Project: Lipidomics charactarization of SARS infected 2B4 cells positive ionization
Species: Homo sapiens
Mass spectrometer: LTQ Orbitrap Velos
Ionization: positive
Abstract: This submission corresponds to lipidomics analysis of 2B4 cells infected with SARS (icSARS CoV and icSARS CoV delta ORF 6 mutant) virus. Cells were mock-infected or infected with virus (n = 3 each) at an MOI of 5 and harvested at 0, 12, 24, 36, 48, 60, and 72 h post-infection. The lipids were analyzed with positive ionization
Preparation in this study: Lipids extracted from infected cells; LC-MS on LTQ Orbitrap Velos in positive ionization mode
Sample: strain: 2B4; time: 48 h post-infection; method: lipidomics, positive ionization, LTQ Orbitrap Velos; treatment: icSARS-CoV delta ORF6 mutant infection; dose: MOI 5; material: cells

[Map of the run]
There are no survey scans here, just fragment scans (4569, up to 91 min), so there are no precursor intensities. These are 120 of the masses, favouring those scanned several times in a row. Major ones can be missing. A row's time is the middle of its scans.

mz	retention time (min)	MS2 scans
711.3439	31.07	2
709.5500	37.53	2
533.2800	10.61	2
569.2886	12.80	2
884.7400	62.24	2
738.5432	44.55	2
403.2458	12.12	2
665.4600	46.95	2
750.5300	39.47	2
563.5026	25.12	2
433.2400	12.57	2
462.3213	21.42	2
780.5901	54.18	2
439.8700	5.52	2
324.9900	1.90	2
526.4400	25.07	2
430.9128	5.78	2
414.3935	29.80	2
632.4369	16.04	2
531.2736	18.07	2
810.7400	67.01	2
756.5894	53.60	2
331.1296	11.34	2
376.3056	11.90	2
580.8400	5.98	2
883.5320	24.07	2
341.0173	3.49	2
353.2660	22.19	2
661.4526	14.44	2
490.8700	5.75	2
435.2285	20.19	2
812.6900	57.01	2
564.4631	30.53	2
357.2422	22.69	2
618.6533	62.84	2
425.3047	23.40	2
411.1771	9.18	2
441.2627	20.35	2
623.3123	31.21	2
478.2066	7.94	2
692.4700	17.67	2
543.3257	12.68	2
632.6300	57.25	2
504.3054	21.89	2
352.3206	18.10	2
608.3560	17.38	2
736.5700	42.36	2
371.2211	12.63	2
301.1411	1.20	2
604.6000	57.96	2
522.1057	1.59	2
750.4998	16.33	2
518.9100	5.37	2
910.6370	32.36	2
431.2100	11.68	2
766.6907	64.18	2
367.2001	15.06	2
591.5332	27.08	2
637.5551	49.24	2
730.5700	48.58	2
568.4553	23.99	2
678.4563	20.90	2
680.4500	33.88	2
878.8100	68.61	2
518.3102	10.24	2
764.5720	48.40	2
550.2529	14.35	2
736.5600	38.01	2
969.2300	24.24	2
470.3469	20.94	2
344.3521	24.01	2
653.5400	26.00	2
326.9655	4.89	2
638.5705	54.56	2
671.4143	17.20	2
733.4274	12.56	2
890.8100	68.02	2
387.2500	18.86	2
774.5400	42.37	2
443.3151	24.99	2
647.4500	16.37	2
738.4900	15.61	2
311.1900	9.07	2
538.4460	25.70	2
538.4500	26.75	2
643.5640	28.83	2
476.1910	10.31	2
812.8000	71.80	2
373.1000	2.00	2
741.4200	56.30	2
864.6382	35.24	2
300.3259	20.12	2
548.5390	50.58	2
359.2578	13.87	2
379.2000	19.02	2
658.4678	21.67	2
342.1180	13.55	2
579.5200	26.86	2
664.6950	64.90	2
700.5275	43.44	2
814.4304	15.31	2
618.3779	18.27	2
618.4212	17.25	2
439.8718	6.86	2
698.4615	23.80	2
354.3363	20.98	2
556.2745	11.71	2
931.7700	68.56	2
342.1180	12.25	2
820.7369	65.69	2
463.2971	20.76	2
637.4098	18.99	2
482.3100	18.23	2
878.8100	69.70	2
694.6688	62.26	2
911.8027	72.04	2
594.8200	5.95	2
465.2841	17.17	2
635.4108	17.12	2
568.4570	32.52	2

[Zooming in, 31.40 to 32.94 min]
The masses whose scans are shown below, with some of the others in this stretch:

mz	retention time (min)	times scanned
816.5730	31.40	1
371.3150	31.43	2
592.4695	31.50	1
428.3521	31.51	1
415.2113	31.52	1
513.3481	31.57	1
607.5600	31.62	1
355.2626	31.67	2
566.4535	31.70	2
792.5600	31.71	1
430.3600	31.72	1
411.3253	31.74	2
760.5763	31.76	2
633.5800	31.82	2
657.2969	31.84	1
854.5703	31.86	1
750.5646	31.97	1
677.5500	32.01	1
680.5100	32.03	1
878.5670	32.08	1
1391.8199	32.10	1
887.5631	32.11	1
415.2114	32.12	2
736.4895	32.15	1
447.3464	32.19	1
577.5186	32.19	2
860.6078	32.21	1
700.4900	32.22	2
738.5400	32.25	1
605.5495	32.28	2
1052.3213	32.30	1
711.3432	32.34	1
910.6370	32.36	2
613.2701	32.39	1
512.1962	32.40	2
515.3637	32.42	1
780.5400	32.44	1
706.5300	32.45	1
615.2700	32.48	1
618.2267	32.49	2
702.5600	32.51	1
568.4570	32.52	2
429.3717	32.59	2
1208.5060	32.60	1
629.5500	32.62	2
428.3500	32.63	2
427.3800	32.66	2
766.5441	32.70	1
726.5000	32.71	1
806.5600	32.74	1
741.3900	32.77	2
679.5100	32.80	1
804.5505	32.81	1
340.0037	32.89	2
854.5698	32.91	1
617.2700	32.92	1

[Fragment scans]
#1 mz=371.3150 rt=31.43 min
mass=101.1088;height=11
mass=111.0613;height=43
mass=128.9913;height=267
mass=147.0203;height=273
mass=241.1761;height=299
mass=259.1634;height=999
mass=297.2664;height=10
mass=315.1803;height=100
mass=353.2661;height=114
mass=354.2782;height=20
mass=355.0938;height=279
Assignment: Ion formula C22H43O4+; adduct and structure open. A better scan would help confirm this. Some main peaks are unassigned, so the spectrum may be mixed.

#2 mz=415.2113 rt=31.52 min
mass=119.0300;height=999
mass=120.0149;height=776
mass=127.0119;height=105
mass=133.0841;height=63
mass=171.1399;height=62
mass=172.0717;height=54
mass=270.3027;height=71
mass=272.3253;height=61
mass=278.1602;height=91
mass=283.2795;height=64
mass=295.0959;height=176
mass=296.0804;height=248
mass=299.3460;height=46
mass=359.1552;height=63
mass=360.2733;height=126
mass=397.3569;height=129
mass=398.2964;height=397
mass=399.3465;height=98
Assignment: Ion formula probably C24H31O6+. A better scan would help confirm this. Some main peaks are unassigned, so the spectrum may be mixed.

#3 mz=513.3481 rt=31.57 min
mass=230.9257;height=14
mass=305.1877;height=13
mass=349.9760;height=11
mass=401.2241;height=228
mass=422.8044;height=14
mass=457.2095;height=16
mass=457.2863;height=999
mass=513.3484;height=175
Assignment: Ion formula probably C32H50O3P+. (p = 0.72).
Chance of each structure for C32H49O3P [M+H]+:
  CC(C)COp1oc2c(C(C)(C)C)cc(C(C)(C)C)cc2c2cc(C(C)(C)C)cc(C(C)(C)C)c2o1, p=0.12
  CCCCOp1oc2c(C(C)(C)C)cc(C(C)(C)C)cc2c2cc(C(C)(C)C)cc(C(C)(C)C)c2o1 (in silico), p=0.08
  CC(C)COp1oc2c(CC(C)C)cc(CC(C)C)cc2c2cc(CC(C)C)cc(CC(C)C)c2o1, p=0.04
  something else, p=0.76
Assigned peaks:
  513.3484: precursor
  457.2863: C28H42O3P+ (loss of C4H8)
  401.2241: C24H34O3P+

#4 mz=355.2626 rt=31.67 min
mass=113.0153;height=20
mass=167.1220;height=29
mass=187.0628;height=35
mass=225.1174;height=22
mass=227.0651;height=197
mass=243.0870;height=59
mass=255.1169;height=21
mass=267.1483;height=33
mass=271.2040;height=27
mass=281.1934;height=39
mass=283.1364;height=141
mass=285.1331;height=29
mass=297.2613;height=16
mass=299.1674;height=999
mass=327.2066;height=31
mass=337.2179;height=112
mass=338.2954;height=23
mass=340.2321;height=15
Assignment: Ion formula probably C24H35O2+. A better scan would help confirm this. Some main peaks are unassigned, so the spectrum may be mixed.

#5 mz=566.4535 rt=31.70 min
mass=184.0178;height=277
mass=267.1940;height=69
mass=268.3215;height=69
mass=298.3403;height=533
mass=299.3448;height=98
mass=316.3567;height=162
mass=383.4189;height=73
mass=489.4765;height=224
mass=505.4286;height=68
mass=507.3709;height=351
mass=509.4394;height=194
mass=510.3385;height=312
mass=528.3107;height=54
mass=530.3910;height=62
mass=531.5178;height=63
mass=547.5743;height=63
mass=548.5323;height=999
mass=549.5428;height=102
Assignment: Ion formula C30H65NO6P+; adduct and structure open. A better scan would help confirm this.

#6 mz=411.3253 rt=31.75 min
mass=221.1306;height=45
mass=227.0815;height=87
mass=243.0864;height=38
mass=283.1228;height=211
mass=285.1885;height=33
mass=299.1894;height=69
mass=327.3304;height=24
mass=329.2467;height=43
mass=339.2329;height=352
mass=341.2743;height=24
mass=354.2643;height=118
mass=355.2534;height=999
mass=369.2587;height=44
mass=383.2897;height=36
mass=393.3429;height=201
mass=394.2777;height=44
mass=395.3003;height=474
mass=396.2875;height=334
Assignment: Ion formula probably C28H43O2+. Some main peaks are unassigned, so the spectrum may be mixed.

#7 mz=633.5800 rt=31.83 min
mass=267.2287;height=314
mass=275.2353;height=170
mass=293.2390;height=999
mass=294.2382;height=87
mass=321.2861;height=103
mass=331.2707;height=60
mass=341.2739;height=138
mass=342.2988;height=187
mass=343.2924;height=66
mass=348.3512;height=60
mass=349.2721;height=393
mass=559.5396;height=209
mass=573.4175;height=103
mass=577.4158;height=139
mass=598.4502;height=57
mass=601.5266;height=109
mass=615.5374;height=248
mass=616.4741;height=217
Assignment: Ion formula probably C41H77O4+. A better scan would help confirm this.

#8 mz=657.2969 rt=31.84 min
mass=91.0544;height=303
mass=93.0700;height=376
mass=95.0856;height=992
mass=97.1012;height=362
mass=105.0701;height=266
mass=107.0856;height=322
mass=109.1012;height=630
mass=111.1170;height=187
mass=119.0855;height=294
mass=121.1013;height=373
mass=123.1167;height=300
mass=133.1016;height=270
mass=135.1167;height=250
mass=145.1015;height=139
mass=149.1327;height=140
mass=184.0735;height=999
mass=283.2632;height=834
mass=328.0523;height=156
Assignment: Low-mass fragments fit 149.1327 C11H17+, 145.1015 C11H13+, 135.1167 C10H15+, 133.1016 C10H13+, 123.1167 C9H15+, 121.1013 C9H13+, 119.0855 C9H11+, 111.1170 C8H15+, 109.1012 C8H13+, 107.0856 C8H11+, 105.0701 C8H9+, 97.1012 C7H13+, 95.0856 C7H11+, 93.0700 C7H9+, 91.0544 C7H7+. Possible markers: 91.0544 (benzyl or tropylium). No confident formula. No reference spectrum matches.

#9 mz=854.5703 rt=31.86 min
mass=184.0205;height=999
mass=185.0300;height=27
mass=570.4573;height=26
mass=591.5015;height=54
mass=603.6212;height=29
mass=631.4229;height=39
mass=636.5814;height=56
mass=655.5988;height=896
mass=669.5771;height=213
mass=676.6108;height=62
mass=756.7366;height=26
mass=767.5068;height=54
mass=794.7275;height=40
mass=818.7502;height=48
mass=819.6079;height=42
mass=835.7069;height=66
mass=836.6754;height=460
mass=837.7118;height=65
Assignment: Ion formula probably C50H81NO8P+. A better scan would help confirm this.

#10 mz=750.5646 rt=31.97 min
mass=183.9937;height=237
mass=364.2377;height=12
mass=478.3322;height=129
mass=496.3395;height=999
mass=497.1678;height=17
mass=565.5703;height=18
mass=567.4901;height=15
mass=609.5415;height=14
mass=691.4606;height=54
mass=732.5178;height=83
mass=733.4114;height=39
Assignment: Tentatively the lipid PC 32:0;O (C40H80NO9P, [M+H]+). (p = 0.57).
Assigned peaks:
  496.3395: C24H51NO7P+

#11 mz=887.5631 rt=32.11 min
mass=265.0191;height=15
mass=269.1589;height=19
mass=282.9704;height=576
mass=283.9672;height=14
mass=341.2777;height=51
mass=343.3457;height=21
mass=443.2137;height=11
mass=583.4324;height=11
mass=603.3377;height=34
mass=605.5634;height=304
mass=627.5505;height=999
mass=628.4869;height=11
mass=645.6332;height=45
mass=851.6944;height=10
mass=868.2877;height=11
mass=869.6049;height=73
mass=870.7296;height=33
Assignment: Ion C45H85NaO13P+, likely [M+Na]+ of C45H85O13P; structure open. A better scan would help confirm this. (p = 0.86)

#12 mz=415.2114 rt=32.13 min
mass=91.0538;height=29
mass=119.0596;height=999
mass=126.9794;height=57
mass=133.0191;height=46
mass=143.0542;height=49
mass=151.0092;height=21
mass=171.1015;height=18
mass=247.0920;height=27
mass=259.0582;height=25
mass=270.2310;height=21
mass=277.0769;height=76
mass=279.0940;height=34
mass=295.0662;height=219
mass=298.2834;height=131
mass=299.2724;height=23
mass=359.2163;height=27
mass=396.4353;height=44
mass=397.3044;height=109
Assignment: Ion formula probably C24H31O6+. A better scan would help confirm this. Some main peaks are unassigned, so the spectrum may be mixed.

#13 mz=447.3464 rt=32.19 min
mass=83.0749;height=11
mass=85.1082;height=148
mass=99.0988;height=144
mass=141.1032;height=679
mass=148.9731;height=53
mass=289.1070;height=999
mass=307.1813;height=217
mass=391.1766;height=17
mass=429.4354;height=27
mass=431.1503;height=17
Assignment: Ion formula probably C28H47O4+. A better scan would help confirm this. Some main peaks are unassigned, so the spectrum may be mixed.

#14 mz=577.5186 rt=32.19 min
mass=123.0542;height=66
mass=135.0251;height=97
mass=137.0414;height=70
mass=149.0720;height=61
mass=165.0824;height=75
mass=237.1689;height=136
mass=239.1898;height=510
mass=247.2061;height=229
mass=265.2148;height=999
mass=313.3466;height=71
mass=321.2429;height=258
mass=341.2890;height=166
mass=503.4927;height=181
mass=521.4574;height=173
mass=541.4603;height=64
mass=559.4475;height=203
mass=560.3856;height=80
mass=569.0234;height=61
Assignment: Ion formula probably C37H69O4+.

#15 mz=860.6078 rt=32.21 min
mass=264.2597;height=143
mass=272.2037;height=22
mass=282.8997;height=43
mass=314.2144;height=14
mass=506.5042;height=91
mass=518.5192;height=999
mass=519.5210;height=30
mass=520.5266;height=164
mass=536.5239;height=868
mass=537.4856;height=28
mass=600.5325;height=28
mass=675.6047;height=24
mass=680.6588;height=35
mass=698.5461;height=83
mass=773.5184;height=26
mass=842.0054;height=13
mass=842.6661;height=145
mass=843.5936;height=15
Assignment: Ion formula C46H86NO13+; adduct and structure open. A better scan would help confirm this.

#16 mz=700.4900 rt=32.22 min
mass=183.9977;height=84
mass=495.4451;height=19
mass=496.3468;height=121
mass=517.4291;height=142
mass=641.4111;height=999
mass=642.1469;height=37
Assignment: Ion formula C36H72NNaO8P+; adduct and structure open. A better scan would help confirm this.

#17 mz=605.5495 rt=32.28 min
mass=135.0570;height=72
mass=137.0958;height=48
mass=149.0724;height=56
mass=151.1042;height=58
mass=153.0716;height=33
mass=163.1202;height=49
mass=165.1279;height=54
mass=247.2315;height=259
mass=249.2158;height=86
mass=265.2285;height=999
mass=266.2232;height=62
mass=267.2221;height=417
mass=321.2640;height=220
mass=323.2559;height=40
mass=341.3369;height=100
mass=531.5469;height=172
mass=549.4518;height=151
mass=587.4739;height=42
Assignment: Ion formula C39H73O4+; adduct and structure open. A better scan would help confirm this. Some main peaks are unassigned, so the spectrum may be mixed.

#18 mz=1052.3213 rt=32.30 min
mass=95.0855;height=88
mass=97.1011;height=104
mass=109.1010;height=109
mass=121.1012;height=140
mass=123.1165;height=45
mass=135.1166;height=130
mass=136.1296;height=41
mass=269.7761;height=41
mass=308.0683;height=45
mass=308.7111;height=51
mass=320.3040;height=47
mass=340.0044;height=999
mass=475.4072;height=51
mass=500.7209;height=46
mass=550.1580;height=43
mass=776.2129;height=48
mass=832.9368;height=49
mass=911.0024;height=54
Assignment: Low-mass fragments fit 135.1166 C10H15+, 121.1012 C9H13+, 109.1010 C8H13+, 97.1011 C7H13+, 95.0855 C7H11+. No confident formula. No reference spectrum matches.

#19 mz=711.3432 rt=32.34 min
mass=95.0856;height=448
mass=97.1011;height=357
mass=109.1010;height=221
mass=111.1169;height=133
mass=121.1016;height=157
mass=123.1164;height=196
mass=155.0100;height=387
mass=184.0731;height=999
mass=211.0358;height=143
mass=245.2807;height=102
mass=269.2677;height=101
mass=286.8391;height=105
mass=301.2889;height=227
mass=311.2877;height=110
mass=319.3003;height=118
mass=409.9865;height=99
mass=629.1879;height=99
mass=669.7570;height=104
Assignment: Low-mass fragments fit 123.1164 C9H15+, 121.1016 C9H13+, 111.1169 C8H15+, 109.1010 C8H13+, 97.1011 C7H13+, 95.0856 C7H11+. Tentative formulas, best first: C43H52O7P+, score 0.08. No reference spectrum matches.

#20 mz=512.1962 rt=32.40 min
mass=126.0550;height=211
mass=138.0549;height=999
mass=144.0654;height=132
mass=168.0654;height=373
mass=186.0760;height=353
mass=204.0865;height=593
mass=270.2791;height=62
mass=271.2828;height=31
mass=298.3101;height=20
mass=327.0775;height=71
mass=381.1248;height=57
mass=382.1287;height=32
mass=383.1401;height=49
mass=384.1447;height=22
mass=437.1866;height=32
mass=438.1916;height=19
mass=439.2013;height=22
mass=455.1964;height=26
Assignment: [M+H-H2O]+ of C20H35NO15; a weak lead is globo-H, CC(=O)NC1C(O)OC(CO)C(O)C1OC1OC(CO)C(O)C(O)C1OC1OC(C)C(O)C(O)C1O or something close to it. (p = 0.52).
Chance of each structure for C20H35NO15 [M+H-H2O]+:
  globo-H, CC(=O)NC1C(O)OC(CO)C(O)C1OC1OC(CO)C(O)C(O)C1OC1OC(C)C(O)C(O)C1O, p=0.16
  Glycan Le-X Trisaccharide, CC(=O)NC1C(O)OC(CO)C(OC2OC(CO)C(O)C(O)C2O)C1OC1OC(C)C(O)C(O)C1O, p=0.08
  Glycan Le-A Trisaccharide, CC(=O)NC1C(O)OC(CO)C(OC2OC(C)C(O)C(O)C2O)C1OC1OC(CO)C(O)C(O)C1O, p=0.06
  something else, p=0.70
Assigned peaks:
  381.1248: C11H25O14+
  204.0865: C8H14NO5+
  186.0760: C8H12NO4+
  168.0654: C8H10NO3+
  144.0654: C6H10NO3+
  138.0549: C7H8NO2+
  126.0550: C6H8NO2+

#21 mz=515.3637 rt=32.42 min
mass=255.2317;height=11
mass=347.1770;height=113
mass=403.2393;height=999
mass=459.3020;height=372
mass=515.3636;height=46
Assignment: [M+H]+ of C32H51O3P; a weak lead is Irgafos 38, CCOP(Oc1c(C)cc(C(C)(C)C)cc1C(C)(C)C)Oc1c(C)cc(C(C)(C)C)cc1C(C)(C)C or something close to it. (p = 0.52). Class: Benzene and substituted derivatives.
Chance of each structure for C32H51O3P [M+H]+:
  Irgafos 38, CCOP(Oc1c(C)cc(C(C)(C)C)cc1C(C)(C)C)Oc1c(C)cc(C(C)(C)C)cc1C(C)(C)C, p=0.21
  CCCCOP(Oc1ccc(C(C)(C)C)cc1C(C)(C)C)Oc1ccc(C(C)(C)C)cc1C(C)(C)C (in silico), p=0.07
  tert-butyl bis(2,4-ditert-butylphenyl) phosphite, CC(C)(C)OP(Oc1ccc(C(C)(C)C)cc1C(C)(C)C)Oc1ccc(C(C)(C)C)cc1C(C)(C)C, p=0.07
  something else, p=0.65
Assigned peaks:
  515.3636: precursor
  459.3020: C28H44O3P+ (loss of C4H8)
  403.2393: C24H36O3P+
  347.1770: C20H28O3P+

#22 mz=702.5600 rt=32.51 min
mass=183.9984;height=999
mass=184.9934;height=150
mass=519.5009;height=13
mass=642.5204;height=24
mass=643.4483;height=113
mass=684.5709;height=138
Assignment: Ion formula probably C39H78N2O6P+. What was isolated is the M+1 isotope of that ion.

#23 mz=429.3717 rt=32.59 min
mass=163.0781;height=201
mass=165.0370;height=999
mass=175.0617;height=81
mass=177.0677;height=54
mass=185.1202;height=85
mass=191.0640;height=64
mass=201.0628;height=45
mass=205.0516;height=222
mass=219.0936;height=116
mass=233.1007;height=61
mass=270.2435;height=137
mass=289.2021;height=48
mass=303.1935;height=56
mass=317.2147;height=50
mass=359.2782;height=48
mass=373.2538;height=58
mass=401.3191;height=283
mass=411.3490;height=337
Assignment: Ion formula probably C29H49O2+. A better scan would help confirm this. Some main peaks are unassigned, so the spectrum may be mixed.

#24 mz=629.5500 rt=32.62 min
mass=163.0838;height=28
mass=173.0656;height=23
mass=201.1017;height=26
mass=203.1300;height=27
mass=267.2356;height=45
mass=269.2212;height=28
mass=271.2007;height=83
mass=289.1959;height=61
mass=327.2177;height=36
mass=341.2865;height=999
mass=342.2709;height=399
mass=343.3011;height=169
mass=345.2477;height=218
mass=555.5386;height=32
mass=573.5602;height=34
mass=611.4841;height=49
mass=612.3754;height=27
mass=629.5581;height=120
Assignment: Ion formula probably C41H73O4+. A better scan would help confirm this.

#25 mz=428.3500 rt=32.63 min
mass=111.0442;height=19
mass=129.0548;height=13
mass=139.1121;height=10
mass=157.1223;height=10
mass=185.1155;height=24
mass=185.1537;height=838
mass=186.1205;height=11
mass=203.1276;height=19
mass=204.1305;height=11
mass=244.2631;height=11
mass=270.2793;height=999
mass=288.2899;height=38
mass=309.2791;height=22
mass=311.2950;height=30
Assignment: Ion formula probably C28H46NO2+. A better scan would help confirm this. (p = 0.66).
Assigned peaks:
  270.2793: C17H36NO+
  185.1537: C11H21O2+

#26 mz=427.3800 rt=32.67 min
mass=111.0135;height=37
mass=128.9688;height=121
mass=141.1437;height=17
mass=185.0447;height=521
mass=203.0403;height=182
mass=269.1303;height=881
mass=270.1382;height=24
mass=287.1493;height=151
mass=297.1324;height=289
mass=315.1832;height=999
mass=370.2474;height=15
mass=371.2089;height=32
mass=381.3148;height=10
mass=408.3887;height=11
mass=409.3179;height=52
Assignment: Ion formula C26H51O4+; adduct and structure open. A better scan would help confirm this. Some main peaks are unassigned, so the spectrum may be mixed.

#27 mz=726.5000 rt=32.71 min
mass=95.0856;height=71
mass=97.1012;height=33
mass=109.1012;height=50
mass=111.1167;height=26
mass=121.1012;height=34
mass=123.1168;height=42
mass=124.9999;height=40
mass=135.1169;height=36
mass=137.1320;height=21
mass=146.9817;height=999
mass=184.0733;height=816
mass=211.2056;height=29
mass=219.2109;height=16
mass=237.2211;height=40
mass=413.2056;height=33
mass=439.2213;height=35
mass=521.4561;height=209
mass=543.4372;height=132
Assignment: Ion formula probably C38H74NNaO8P+. A better scan would help confirm this. (p = 0.58).
Assigned peaks:
  543.4372: C33H60NaO4+
  146.9817: C2H5NaO4P+
  123.1168: C9H15+
  109.1012: C8H13+
  95.0856: C7H11+

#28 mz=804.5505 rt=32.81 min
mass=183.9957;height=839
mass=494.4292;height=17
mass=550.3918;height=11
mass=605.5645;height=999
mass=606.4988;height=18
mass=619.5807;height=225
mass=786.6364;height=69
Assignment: Ion formula probably C46H79NO8P+. A better scan would help confirm this. (p = 0.75).
Assigned peaks:
  619.5807: C44H75O+
  605.5645: C43H73O+

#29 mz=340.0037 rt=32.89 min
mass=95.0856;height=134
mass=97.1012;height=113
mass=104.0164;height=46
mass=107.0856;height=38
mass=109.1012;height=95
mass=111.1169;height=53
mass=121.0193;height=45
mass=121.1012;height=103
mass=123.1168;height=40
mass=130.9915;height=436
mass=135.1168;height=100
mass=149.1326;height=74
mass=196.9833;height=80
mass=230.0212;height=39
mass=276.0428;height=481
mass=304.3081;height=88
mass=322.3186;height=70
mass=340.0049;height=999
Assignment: Low-mass fragments fit 135.1168 C10H15+, 123.1168 C9H15+, 121.1012 C9H13+, 111.1169 C8H15+, 109.1012 C8H13+, 107.0856 C8H11+, 97.1012 C7H13+, 95.0856 C7H11+. No confident formula. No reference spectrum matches.

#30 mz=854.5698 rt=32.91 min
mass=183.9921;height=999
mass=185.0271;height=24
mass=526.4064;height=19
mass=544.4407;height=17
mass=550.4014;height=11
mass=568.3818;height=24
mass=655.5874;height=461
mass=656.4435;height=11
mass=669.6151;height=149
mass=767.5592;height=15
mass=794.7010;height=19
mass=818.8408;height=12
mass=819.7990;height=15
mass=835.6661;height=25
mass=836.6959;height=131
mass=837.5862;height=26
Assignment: Ion formula probably C50H81NO8P+. A better scan would help confirm this. (p = 0.69).
Assigned peaks:
  183.9921: C7H5O4P+•

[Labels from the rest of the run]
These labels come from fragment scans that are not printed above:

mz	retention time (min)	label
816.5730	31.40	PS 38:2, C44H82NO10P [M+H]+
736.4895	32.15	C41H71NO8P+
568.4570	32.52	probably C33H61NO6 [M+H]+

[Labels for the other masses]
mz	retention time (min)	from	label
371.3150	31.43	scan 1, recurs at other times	probably C22H43O4+ (the spectrum may be mixed) (perhaps background, or a peak's tail)
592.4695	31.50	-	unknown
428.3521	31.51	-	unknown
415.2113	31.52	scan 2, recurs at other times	tentatively C24H31O6+ (the spectrum may be mixed) (perhaps background, or a peak's tail)
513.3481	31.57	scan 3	tentatively C32H50O3P+
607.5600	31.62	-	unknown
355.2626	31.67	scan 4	tentatively C24H35O2+ (the spectrum may be mixed)
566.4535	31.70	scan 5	probably C30H65NO6P+
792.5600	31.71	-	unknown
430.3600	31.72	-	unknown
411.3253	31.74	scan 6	tentatively C28H43O2+ (the spectrum may be mixed)
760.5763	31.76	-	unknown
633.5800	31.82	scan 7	tentatively C41H77O4+
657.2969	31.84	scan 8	unknown
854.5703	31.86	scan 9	tentatively C50H81NO8P+
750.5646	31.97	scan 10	tentatively PC 32:0;O, C40H80NO9P [M+H]+
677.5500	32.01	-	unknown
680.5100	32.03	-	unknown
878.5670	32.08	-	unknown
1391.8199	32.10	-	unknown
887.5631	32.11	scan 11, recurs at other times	probably C45H85O13P [M+Na]+ (perhaps background, or a peak's tail)
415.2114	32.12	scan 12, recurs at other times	tentatively C24H31O6+ (the spectrum may be mixed) (perhaps background, or a peak's tail)
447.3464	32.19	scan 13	tentatively C28H47O4+ (the spectrum may be mixed)
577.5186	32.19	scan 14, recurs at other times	tentatively C37H69O4+ (perhaps background, or a peak's tail)
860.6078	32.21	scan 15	probably C46H86NO13+
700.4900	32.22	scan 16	probably C36H72NNaO8P+
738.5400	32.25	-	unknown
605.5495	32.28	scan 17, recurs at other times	probably C39H73O4+ (the spectrum may be mixed) (perhaps background, or a peak's tail)
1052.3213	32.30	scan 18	unknown
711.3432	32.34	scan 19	unknown
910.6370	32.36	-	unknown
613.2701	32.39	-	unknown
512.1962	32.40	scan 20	tentatively globo-H or an isomer, C20H35NO15 [M+H-H2O]+
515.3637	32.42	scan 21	tentatively Irgafos 38 or an isomer, C32H51O3P [M+H]+, usually a lab contaminant
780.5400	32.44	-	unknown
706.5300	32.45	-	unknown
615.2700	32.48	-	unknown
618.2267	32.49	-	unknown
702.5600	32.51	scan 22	perhaps an isotope peak of C39H78N2O6P+
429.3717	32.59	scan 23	tentatively C29H49O2+ (the spectrum may be mixed)
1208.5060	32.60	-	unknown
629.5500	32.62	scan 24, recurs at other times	tentatively C41H73O4+ (perhaps background, or a peak's tail)
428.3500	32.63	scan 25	tentatively C28H46NO2+
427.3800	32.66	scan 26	probably C26H51O4+ (the spectrum may be mixed)
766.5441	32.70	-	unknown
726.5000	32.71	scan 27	tentatively C38H74NNaO8P+
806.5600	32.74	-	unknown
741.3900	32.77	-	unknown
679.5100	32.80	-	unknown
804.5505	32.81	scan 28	tentatively C46H79NO8P+
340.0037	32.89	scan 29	unknown
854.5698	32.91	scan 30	tentatively C50H81NO8P+
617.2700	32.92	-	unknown